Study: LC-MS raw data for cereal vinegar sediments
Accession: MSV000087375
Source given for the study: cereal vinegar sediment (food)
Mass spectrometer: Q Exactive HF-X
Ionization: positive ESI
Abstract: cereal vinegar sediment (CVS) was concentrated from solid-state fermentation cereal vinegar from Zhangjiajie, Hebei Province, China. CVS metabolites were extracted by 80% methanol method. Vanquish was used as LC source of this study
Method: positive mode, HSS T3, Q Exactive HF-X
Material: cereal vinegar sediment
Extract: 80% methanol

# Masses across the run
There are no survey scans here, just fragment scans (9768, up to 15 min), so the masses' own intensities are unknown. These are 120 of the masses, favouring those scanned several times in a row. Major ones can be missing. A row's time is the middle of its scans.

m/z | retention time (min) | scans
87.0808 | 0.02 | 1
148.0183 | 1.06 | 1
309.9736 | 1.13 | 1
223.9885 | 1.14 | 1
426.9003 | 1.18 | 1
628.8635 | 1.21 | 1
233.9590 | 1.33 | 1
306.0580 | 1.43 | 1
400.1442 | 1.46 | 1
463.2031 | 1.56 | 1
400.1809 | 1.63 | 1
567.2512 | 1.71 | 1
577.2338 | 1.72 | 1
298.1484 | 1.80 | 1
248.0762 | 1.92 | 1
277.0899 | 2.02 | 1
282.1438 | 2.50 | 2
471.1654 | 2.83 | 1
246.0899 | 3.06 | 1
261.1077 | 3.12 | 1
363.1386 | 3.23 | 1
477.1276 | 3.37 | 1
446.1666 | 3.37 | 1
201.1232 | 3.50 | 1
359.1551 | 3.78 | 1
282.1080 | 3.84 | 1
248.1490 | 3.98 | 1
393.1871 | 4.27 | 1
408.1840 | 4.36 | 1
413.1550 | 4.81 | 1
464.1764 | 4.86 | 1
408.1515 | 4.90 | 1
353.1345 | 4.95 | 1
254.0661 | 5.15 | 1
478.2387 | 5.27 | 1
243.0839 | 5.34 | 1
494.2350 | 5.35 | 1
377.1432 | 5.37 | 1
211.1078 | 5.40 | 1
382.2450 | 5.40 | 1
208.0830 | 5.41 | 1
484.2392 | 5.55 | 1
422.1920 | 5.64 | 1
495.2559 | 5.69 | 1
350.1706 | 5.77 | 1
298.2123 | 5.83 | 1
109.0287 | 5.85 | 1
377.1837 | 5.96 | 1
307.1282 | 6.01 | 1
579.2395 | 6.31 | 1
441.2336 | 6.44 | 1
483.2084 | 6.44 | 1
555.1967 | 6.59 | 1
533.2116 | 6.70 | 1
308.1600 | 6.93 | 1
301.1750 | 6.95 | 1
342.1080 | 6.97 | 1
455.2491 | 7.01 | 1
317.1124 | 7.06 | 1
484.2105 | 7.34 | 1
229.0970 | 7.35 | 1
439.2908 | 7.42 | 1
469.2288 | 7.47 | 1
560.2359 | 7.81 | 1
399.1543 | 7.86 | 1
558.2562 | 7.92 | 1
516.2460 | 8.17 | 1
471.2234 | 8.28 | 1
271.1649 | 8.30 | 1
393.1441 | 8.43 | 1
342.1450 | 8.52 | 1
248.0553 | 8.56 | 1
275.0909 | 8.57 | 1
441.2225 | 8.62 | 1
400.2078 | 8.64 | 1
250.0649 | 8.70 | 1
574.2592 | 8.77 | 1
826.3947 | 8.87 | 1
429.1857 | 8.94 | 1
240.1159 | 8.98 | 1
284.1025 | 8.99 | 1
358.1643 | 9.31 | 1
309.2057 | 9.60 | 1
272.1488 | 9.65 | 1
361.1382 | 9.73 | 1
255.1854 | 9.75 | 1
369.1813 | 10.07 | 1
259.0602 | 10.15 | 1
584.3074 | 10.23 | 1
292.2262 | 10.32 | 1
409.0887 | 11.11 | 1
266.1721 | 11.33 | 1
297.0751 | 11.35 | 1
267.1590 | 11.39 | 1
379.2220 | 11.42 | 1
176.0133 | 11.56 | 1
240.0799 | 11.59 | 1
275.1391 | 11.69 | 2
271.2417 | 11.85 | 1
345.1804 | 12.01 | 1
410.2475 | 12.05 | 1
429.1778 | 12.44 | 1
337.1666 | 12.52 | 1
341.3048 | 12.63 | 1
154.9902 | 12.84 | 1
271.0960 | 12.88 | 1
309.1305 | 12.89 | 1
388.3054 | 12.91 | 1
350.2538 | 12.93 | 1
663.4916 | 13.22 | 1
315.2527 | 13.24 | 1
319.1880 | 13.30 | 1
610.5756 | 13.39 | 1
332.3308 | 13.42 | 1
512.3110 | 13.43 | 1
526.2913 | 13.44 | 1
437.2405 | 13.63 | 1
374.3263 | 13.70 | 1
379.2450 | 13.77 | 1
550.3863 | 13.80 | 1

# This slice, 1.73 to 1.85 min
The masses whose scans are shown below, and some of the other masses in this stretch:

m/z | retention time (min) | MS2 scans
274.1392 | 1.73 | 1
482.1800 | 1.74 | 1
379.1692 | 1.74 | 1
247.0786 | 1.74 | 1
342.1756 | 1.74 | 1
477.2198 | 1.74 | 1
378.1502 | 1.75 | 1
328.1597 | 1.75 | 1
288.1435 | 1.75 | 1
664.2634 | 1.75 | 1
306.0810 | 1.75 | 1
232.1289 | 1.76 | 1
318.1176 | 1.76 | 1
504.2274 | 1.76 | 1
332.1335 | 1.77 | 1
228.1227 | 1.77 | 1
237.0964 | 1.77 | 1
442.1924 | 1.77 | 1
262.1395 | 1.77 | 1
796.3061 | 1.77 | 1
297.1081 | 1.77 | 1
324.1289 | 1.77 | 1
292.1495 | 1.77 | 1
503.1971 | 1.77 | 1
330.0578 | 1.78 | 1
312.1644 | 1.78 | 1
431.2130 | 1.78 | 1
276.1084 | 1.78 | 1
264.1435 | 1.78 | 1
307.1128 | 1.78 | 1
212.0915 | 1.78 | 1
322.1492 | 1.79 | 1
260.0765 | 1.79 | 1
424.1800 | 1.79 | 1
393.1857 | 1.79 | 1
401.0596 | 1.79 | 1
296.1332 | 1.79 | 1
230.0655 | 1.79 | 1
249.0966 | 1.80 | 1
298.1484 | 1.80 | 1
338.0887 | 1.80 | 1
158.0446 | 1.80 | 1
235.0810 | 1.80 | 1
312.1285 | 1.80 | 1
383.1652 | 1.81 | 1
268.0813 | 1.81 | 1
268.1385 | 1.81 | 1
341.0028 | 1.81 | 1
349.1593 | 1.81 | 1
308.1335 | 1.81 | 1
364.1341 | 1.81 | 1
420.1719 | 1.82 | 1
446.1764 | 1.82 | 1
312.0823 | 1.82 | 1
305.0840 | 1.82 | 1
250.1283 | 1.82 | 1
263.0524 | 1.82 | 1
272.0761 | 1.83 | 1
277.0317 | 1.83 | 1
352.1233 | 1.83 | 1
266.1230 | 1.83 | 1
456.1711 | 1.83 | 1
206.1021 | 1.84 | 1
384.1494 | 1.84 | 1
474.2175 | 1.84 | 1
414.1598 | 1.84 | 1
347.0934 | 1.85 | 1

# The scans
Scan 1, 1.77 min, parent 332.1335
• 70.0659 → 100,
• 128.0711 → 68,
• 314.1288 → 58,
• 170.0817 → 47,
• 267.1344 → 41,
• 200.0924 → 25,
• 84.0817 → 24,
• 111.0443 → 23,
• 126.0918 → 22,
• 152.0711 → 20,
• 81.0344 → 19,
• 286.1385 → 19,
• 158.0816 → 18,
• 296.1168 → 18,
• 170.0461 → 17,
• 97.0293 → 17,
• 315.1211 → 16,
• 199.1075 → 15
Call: Precursor loses C5H8O4 to 200.0924, C6H10O5 to 170.0817, C6H12O6 to 152.0711. Low-mass fragments fit 170.0817 C8H12NO3+, 158.0816 C7H12NO3+, 152.0711 C8H10NO2+, 128.0711 C6H10NO2+, 126.0918 C7H12NO+, 111.0443 C6H7O2+, 97.0293 C5H5O2+, 70.0659 C4H8N+.

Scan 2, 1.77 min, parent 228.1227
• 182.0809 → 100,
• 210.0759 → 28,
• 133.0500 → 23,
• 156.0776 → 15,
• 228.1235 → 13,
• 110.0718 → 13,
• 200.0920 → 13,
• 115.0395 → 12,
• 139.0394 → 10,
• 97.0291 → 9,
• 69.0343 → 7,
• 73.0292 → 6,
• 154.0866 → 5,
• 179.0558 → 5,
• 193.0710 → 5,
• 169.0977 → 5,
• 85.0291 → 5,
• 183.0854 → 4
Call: Best ion formula, uncertain: C11H18NO4+. This spectrum alone may not be enough to confirm it.

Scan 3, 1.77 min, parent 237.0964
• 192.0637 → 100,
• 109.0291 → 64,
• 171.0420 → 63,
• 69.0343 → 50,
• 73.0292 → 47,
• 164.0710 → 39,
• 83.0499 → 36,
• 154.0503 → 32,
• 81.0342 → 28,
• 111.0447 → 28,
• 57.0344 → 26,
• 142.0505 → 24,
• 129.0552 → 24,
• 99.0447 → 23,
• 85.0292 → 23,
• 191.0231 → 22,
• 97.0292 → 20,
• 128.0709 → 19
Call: Precursor loses C6H12O6 to 57.0344. Low-mass fragments fit 154.0503 C7H8NO3+, 142.0505 C6H8NO3+, 129.0552 C6H9O3+, 128.0709 C6H10NO2+, 111.0447 C6H7O2+, 109.0291 C6H5O2+, 99.0447 C5H7O2+, 97.0292 C5H5O2+, 85.0292 C4H5O2+, 83.0499 C5H7O+, 81.0342 C5H5O+, 73.0292 C3H5O2+, 69.0343 C4H5O+.

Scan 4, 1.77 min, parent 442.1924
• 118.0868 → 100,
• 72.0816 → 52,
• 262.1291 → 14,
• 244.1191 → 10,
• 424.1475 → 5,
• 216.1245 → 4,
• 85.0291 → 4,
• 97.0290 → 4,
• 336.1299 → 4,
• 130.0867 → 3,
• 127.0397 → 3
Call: Likely formula C17H31NO12 ([M+H]+, ion C17H32NO12+). Confidence 0.98.
Assigned peaks:
- 72.0816 C4H10N+
- 85.0291 C4H5O2+
- 118.0868 C5H12NO2+
- 216.1245 C10H18NO4+
- 244.1191 C11H18NO5+ (C6H14O7 lost)
- 262.1291 C11H20NO6+ (C6H12O6 lost)

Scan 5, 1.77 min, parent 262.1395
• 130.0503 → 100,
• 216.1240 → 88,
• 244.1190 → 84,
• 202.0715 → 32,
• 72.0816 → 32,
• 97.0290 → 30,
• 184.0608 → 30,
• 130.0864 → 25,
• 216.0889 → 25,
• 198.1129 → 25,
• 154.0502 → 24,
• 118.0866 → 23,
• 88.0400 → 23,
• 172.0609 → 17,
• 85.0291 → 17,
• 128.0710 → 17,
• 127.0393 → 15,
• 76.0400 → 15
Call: Best ion formula, uncertain: C10H20N3O5+. Another ion of the same compound would help confirm this. Confidence 0.74.
Assigned peaks:
- 72.0816 C4H10N+ (C6H10N2O5 lost)
- 76.0400 C2H6NO2+ (C8H14N2O3 lost)
- 85.0291 C4H5O2+ (C6H15N3O3 lost)
- 88.0400 C3H6NO2+ (C7H14N2O3 lost)
- 97.0290 C5H5O2+ (C5H15N3O3 lost)
- 118.0866 C5H12NO2+ (C5H8N2O3 lost)
- 127.0393 C6H7O3+ (C4H13N3O2 lost)
- 128.0710 C6H10NO2+ (C4H10N2O3 lost)
- 130.0503 C5H8NO3+ (C5H12N2O2 lost)
- 130.0864 C6H12NO2+ (C4H8N2O3 lost)
- 154.0502 C7H8NO3+
- 172.0609 C7H10NO4+ (C3H10N2O lost)
- 184.0608 C8H10NO4+
- 202.0715 C8H12NO5+ (C2H8N2 lost)

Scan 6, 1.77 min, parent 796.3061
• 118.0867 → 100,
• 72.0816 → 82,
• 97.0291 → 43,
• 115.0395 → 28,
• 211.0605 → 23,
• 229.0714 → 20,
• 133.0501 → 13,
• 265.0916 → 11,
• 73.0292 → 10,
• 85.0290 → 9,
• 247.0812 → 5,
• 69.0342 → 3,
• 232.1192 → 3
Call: Low-mass fragments fit 133.0501 C5H9O4+, 118.0867 C5H12NO2+, 115.0395 C5H7O3+, 97.0291 C5H5O2+, 85.0290 C4H5O2+, 73.0292 C3H5O2+, 72.0816 C4H10N+.

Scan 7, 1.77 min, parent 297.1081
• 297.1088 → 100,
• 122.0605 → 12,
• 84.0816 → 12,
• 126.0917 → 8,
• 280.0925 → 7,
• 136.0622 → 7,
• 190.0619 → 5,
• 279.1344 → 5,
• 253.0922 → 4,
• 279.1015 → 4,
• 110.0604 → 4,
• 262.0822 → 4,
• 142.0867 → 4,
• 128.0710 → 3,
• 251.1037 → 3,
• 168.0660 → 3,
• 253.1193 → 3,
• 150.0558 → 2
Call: Likely formula C13H16N2O6 ([M+H]+, ion C13H17N2O6+). Confidence 0.72.
Assigned peaks:
- 84.0816 C5H10N+
- 110.0604 C6H8NO+ (C7H9NO5 lost)
- 122.0605 C7H8NO+ (C6H9NO5 lost)
- 126.0917 C7H12NO+ (C6H5NO5 lost)
- 128.0710 C6H10NO2+ (C7H7NO4 lost)
- 142.0867 C7H12NO2+ (C6H5NO4 lost)
- 150.0558 C8H8NO2+ (C5H9NO4 lost)
- 168.0660 C8H10NO3+ (C5H7NO3 lost)
- 251.1037 C12H15N2O4+ (CH2O2 lost)
- 253.1193 C12H17N2O4+ (CO2 lost)
- 297.1088 precursor

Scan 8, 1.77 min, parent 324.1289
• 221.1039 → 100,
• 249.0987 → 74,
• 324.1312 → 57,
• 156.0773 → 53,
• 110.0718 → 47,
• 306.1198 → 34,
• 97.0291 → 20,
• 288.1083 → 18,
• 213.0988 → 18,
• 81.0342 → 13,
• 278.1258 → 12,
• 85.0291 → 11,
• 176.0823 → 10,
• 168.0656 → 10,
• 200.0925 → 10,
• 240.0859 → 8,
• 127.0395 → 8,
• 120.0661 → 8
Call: Best ion formula, uncertain: C12H22NO9+. Another ion of the same compound would help confirm this.

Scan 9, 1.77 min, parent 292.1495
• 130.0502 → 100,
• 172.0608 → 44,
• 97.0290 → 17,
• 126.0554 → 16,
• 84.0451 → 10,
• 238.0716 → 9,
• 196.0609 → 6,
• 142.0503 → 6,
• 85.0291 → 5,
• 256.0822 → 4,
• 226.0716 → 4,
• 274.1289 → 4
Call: Low-mass fragments fit 142.0503 C6H8NO3+, 130.0502 C5H8NO3+, 126.0554 C6H8NO2+, 97.0290 C5H5O2+, 84.0451 C4H6NO+.

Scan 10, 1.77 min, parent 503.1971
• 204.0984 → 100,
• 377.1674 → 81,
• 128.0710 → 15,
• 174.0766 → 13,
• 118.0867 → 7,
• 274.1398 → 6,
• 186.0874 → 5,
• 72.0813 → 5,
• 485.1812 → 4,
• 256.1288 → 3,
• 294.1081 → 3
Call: Low-mass fragments fit 174.0766 C7H12NO4+, 128.0710 C6H10NO2+, 118.0867 C5H12NO2+.

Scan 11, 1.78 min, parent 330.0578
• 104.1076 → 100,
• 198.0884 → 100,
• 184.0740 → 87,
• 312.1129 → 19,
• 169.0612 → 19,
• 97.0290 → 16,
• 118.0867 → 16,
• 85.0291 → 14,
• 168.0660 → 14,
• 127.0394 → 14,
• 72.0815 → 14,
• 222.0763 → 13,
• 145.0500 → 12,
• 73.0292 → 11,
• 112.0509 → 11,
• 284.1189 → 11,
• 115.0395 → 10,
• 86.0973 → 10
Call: Low-mass fragments fit 169.0612 C7H9N2O3+, 168.0660 C8H10NO3+, 145.0500 C6H9O4+, 127.0394 C6H7O3+, 118.0867 C5H12NO2+, 115.0395 C5H7O3+, 112.0509 C4H6N3O+, 104.1076 C5H14NO+, 97.0290 C5H5O2+, 86.0973 C5H12N+, 85.0291 C4H5O2+, 73.0292 C3H5O2+, 72.0815 C4H10N+. Ranked ion formulas (unconfirmed): C12H16N3O4S2+, score 0.12.

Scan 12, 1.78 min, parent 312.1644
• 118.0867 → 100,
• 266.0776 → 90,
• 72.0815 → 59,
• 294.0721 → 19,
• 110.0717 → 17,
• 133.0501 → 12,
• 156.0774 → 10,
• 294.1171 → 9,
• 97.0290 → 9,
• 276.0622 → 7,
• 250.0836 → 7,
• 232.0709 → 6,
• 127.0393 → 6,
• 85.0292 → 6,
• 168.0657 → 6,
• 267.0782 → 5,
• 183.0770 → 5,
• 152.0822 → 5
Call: Low-mass fragments fit 168.0657 C8H10NO3+, 156.0774 C6H10N3O2+, 133.0501 C5H9O4+, 127.0393 C6H7O3+, 118.0867 C5H12NO2+, 110.0717 C5H8N3+, 97.0290 C5H5O2+, 85.0292 C4H5O2+, 72.0815 C4H10N+.

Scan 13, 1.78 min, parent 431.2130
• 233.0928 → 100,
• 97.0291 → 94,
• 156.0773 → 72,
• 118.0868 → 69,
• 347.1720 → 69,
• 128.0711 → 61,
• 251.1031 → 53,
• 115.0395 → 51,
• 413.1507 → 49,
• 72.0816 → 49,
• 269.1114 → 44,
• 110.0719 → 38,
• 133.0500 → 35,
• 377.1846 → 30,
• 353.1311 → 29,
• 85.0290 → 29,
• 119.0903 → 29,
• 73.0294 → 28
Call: Low-mass fragments fit 156.0773 C6H10N3O2+, 133.0500 C5H9O4+, 128.0711 C6H10NO2+, 118.0868 C5H12NO2+, 115.0395 C5H7O3+, 110.0719 C5H8N3+, 97.0291 C5H5O2+, 85.0290 C4H5O2+, 72.0816 C4H10N+.

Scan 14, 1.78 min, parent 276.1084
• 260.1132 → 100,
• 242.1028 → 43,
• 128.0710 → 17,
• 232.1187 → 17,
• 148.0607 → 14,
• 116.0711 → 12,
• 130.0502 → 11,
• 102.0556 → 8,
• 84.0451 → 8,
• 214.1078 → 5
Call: Precursor loses CO2 to 232.1187, C6H10O4 to 130.0502. Low-mass fragments fit 130.0502 C5H8NO3+, 128.0710 C6H10NO2+, 116.0711 C5H10NO2+, 102.0556 C4H8NO2+, 84.0451 C4H6NO+. Ranked ion formulas (unconfirmed): C11H18NO7+, score 0.35.

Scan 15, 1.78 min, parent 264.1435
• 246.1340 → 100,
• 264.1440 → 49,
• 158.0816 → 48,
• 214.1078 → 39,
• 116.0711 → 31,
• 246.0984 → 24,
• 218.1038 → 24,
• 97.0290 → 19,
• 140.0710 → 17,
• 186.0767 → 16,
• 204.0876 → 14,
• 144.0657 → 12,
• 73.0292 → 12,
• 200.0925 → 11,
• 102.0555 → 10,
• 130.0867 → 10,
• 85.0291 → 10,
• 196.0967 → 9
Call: Composition C11H22NO6+; not identified further. Confidence 0.99.
Assigned peaks:
- 73.0292 C3H5O2+ (C8H17NO4 lost)
- 85.0291 C4H5O2+ (C7H17NO4 lost)
- 97.0290 C5H5O2+
- 102.0555 C4H8NO2+ (C7H14O4 lost)
- 116.0711 C5H10NO2+ (C6H12O4 lost)
- 130.0867 C6H12NO2+ (C5H10O4 lost)
- 140.0710 C7H10NO2+
- 144.0657 C6H10NO3+ (C5H12O3 lost)
- 158.0816 C7H12NO3+ (C4H10O3 lost)
- 186.0767 C8H12NO4+
- 196.0967 C10H14NO3+
- 200.0925 C9H14NO4+
- 204.0876 C8H14NO5+ (C3H8O lost)
- 214.1078 C10H16NO4+
- 218.1038 C9H16NO5+ (C2H6O lost)
- 246.1340 C11H20NO5+ (H2O lost)
- 264.1440 precursor

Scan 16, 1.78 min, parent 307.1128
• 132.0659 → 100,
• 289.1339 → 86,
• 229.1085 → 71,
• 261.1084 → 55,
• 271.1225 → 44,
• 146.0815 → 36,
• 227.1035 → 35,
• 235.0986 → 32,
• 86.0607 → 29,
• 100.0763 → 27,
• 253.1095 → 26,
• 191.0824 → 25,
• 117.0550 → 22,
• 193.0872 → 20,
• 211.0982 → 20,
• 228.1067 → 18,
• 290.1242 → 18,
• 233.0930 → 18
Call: Likely formula C11H18N2O8 ([M+H]+, ion C11H19N2O8+). Confidence 0.76.
Assigned peaks:
- 86.0607 C4H8NO+
- 100.0763 C5H10NO+
- 117.0550 C5H9O3+ (C6H10N2O5 lost)
- 132.0659 C5H10NO3+ (C6H9NO5 lost)
- 146.0815 C6H12NO3+ (C5H7NO5 lost)
- 191.0824 C10H11N2O2+
- 227.1035 C10H15N2O4+ (CH4O4 lost)
- 261.1084 C10H17N2O6+ (CH2O2 lost)

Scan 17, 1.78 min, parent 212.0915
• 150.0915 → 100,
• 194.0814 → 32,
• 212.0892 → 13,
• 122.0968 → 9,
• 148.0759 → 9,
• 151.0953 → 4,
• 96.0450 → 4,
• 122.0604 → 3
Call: Composition C10H14NO4+; not identified further. Confidence 1.00.
Assigned peaks:
- 122.0968 C8H12N+ (C2H2O4 lost)
- 148.0759 C9H10NO+ (CH2O2 + H2O lost)
- 150.0915 C9H12NO+ (CH2O3 lost)
- 194.0814 C10H12NO3+ (H2O lost)

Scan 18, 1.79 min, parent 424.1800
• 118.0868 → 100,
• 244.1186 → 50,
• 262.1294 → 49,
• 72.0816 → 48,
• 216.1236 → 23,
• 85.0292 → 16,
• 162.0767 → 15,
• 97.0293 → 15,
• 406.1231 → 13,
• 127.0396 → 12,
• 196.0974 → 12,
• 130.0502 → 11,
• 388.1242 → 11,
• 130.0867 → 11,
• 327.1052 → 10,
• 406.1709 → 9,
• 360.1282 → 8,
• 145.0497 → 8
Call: Composition C17H30NO11+; not identified further. Confidence 1.00.
Assigned peaks:
- 72.0816 C4H10N+
- 85.0292 C4H5O2+
- 97.0293 C5H5O2+
- 118.0868 C5H12NO2+
- 127.0396 C6H7O3+
- 130.0502 C5H8NO3+
- 130.0867 C6H12NO2+
- 145.0497 C6H9O4+
- 162.0767 C6H12NO4+
- 196.0974 C10H14NO3+
- 216.1236 C10H18NO4+
- 244.1186 C11H18NO5+ (C6H12O6 lost)
- 262.1294 C11H20NO6+ (C6H10O5 lost)

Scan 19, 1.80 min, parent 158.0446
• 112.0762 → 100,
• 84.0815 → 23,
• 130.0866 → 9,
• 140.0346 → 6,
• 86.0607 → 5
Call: Low-mass fragments fit 140.0346 C6H6NO3+.

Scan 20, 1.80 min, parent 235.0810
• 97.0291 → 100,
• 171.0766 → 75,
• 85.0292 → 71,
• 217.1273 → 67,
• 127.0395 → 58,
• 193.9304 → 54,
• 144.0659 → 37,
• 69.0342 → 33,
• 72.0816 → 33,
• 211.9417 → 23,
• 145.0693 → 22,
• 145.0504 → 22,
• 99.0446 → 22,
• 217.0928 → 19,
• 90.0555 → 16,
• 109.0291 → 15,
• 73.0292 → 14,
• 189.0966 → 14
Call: Precursor loses C6H10O5 to 73.0292. Low-mass fragments fit 171.0766 C7H11N2O3+, 145.0504 C6H9O4+, 144.0659 C6H10NO3+, 127.0395 C6H7O3+, 109.0291 C6H5O2+, 99.0446 C5H7O2+, 97.0291 C5H5O2+, 90.0555 C3H8NO2+, 85.0292 C4H5O2+, 73.0292 C3H5O2+, 72.0816 C4H10N+, 69.0342 C4H5O+.

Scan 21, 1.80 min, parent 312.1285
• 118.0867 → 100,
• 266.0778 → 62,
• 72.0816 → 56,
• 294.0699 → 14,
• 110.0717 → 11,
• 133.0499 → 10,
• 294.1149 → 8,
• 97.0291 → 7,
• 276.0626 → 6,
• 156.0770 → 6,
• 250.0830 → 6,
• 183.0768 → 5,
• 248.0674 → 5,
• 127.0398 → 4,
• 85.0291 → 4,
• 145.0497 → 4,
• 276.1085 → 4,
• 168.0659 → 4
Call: Best ion formula, uncertain: C11H22NO9+. Another ion of the same compound would help confirm this. Confidence 0.61.
Assigned peaks:
- 72.0816 C4H10N+
- 85.0291 C4H5O2+
- 97.0291 C5H5O2+
- 118.0867 C5H12NO2+ (C6H10O7 lost)
- 127.0398 C6H7O3+
- 133.0499 C5H9O4+ (C6H13NO5 lost)
- 145.0497 C6H9O4+ (C5H13NO5 lost)

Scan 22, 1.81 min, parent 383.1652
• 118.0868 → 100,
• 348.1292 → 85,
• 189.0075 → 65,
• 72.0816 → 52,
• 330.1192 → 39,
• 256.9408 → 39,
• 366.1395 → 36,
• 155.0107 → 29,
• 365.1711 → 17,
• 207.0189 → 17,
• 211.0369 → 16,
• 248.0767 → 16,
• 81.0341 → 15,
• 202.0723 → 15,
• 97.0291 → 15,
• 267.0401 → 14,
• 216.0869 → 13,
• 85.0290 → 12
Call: Likely metal adduct ion. Confidence 0.54.

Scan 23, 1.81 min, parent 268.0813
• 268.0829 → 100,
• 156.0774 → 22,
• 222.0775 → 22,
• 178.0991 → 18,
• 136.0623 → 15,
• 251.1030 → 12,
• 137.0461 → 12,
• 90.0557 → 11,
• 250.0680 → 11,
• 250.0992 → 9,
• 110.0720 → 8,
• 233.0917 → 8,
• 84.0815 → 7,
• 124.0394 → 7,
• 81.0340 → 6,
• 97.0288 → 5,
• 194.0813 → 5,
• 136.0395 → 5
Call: Likely formula C12H13NO6 ([M+H]+, ion C12H14NO6+).

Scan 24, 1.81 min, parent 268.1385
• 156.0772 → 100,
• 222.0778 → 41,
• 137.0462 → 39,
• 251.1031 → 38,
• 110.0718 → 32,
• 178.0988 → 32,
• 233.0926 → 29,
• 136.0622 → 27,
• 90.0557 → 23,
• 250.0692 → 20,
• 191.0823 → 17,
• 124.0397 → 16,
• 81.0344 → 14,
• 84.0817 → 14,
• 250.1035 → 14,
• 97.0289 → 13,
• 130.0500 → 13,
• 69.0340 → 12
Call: Best ion formula, uncertain: C10H22NO7+. Another ion of the same compound would help confirm this.

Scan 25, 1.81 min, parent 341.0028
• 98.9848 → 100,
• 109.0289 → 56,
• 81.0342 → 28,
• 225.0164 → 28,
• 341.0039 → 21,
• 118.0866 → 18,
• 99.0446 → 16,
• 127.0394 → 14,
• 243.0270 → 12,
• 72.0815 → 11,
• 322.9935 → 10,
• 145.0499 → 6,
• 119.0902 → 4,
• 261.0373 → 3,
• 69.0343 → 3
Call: Likely formula C6H14O12P2 ([M+H]+, ion C6H15O12P2+). Confidence 0.97. Likely class: Organooxygen compounds.
Assigned peaks:
- 81.0342 C5H5O+
- 98.9848 H4O4P+
- 99.0446 C5H7O2+
- 109.0289 C6H5O2+
- 127.0394 C6H7O3+
- 145.0499 C6H9O4+
- 243.0270 C6H12O8P+ (H3PO4 lost)
- 322.9935 C6H13O11P2+ (H2O lost)
- 341.0039 precursor
Candidates for C6H14O12P2 [M+H]+, with the chance of each:
- 1,6-di-O-phosphono-fructose, O=C(COP(=O)(O)O)C(O)C(O)C(O)COP(=O)(O)O (16%)
- Fosfructose, O=P(O)(O)OCC1OC(O)(COP(=O)(O)O)C(O)C1O (14%)
- 1D-Myo-inositol 1,3-bisphosphate, O=P(O)(O)OC1C(O)C(O)C(O)C(OP(=O)(O)O)C1O (9%)
- Glucose-1,6-diphosphate, O=P(O)(O)OCC1OC(OP(=O)(O)O)C(O)C(O)C1O (7%)
- O=P(O)(O)OCC1OC(O)C(OP(=O)(O)O)C(O)C1O (in silico) (4%)
- other (50%)

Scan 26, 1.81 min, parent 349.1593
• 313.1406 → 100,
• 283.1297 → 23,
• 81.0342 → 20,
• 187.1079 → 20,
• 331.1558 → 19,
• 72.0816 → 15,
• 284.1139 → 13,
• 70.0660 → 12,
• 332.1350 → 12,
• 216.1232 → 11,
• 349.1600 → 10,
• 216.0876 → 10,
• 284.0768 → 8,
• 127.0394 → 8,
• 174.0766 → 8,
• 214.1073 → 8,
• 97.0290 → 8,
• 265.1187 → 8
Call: Likely formula C14H24N2O8 ([M+H]+, ion C14H25N2O8+). Confidence 0.84.
Assigned peaks:
- 70.0660 C4H8N+
- 72.0816 C4H10N+
- 81.0342 C5H5O+
- 97.0290 C5H5O2+
- 127.0394 C6H7O3+
- 174.0766 C7H12NO4+ (C7H13NO4 lost)
- 187.1079 C8H15N2O3+ (C6H10O5 lost)
- 214.1073 C10H16NO4+ (C4H9NO4 lost)
- 216.0876 C9H14NO5+ (C5H11NO3 lost)
- 216.1232 C10H18NO4+ (C4H7NO4 lost)
- 265.1187 C13H17N2O4+
- 283.1297 C13H19N2O5+
- 284.1139 C13H18NO6+
- 313.1406 C14H21N2O6+ (2 H2O lost)
- 332.1350 C14H22NO8+ (NH3 lost)
- 349.1600 precursor

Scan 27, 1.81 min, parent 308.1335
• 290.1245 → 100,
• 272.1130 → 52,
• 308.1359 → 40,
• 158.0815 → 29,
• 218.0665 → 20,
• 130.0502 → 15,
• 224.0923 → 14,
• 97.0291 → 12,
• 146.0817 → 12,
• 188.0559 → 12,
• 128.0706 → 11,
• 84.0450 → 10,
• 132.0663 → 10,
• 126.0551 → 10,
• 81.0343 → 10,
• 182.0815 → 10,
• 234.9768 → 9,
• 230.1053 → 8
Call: Likely formula C12H21NO8 ([M+H]+, ion C12H22NO8+). Confidence 0.82.
Assigned peaks:
- 81.0343 C5H5O+
- 84.0450 C4H6NO+
- 97.0291 C5H5O2+
- 126.0551 C6H8NO2+ (C6H14O6 lost)
- 128.0706 C6H10NO2+ (C6H12O6 lost)
- 130.0502 C5H8NO3+ (C7H14O5 lost)
- 132.0663 C5H10NO3+ (C7H12O5 lost)
- 146.0817 C6H12NO3+ (C6H10O5 lost)
- 158.0815 C7H12NO3+ (C5H10O5 lost)
- 182.0815 C9H12NO3+
- 188.0559 C7H10NO5+ (C5H12O3 lost)
- 218.0665 C8H12NO6+ (C4H10O2 lost)
- 224.0923 C11H14NO4+
- 290.1245 C12H20NO7+ (H2O lost)
- 308.1359 precursor

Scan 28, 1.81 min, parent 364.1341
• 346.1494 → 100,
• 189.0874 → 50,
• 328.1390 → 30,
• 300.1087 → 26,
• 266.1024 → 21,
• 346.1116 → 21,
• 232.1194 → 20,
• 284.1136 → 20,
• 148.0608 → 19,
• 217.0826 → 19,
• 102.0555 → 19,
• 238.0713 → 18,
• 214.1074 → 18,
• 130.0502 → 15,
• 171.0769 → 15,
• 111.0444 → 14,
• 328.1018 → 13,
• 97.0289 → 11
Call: Composition C13H22N3O9+; not identified further. Confidence 0.98.
Assigned peaks:
- 97.0289 C5H5O2+
- 102.0555 C4H8NO2+
- 111.0444 C6H7O2+
- 130.0502 C5H8NO3+
- 148.0608 C5H10NO4+
- 171.0769 C7H11N2O3+ (C6H11NO6 lost)
- 189.0874 C7H13N2O4+ (C6H9NO5 lost)
- 214.1074 C10H16NO4+ (C3H6N2O5 lost)
- 217.0826 C8H13N2O5+ (C5H9NO4 lost)
- 232.1194 C10H18NO5+ (C3H4N2O4 lost)
- 238.0713 C11H12NO5+

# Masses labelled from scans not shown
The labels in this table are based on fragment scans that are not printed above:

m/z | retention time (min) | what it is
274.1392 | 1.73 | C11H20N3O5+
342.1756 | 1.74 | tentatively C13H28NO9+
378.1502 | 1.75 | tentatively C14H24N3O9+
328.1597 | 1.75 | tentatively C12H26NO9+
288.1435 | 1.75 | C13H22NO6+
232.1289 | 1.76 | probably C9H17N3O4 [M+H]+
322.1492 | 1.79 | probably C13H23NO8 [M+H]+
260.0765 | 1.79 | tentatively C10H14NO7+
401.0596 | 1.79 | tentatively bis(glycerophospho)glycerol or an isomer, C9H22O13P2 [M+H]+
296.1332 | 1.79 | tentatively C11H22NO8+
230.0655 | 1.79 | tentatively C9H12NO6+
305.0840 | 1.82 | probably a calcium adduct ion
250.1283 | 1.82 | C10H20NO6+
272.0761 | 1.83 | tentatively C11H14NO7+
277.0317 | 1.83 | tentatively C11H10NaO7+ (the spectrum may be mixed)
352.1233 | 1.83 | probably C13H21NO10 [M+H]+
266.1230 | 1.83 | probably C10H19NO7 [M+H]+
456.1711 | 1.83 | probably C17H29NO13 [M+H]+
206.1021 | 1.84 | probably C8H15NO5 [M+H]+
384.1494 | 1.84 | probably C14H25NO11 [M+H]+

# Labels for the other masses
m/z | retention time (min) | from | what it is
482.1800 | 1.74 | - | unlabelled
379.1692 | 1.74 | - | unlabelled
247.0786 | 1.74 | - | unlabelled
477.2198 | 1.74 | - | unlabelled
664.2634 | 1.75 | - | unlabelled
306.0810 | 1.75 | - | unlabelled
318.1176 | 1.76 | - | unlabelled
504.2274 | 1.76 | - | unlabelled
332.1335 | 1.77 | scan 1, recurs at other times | unlabelled (perhaps background, or a peak's tail)
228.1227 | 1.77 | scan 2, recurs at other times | tentatively C11H18NO4+ (perhaps background, or a peak's tail)
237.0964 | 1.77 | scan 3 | unlabelled
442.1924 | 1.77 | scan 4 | probably C17H31NO12 [M+H]+
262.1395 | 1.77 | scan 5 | tentatively C10H20N3O5+
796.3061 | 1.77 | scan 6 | unlabelled
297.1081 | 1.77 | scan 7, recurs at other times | probably C13H16N2O6 [M+H]+ (perhaps background, or a peak's tail)
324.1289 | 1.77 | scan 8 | tentatively C12H22NO9+
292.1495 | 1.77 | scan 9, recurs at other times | unlabelled (perhaps background, or a peak's tail)
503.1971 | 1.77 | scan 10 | unlabelled
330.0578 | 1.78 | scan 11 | unlabelled
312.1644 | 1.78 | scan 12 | unlabelled
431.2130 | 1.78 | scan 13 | unlabelled
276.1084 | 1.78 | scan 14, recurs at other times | unlabelled (perhaps background, or a peak's tail)
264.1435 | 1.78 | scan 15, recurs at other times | C11H22NO6+ (perhaps background, or a peak's tail)
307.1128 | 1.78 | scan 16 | probably C11H18N2O8 [M+H]+
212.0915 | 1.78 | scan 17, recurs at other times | C10H14NO4+ (perhaps background, or a peak's tail)
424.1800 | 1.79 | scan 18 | C17H30NO11+
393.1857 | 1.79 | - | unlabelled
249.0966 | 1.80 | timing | probably [M+H-NH3]+ of the molecule that gives 266.1230 (C10H19NO7)
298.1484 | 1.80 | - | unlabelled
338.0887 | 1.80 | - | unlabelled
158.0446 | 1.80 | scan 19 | unlabelled
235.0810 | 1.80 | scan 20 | unlabelled
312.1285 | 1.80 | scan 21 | tentatively C11H22NO9+
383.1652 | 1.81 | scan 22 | probably a metal adduct ion
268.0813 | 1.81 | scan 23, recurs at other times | probably C12H13NO6 [M+H]+ (perhaps background, or a peak's tail)
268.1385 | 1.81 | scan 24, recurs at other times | tentatively C10H22NO7+ (perhaps background, or a peak's tail)
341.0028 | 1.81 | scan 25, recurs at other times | probably C6H14O12P2 [M+H]+ (perhaps background, or a peak's tail)
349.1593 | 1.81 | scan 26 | probably C14H24N2O8 [M+H]+
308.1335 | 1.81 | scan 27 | probably C12H21NO8 [M+H]+
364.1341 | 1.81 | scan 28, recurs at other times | C13H22N3O9+ (perhaps background, or a peak's tail)
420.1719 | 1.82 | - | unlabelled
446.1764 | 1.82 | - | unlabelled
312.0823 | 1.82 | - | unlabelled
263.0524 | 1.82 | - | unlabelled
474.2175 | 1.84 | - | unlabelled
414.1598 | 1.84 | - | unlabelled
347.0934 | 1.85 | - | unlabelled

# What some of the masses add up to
- At 1.83 min, 2 masses probably come from one molecule, C10H19NO7: 266.1230 [M+H]+ and 249.0966 [M+H-NH3]+.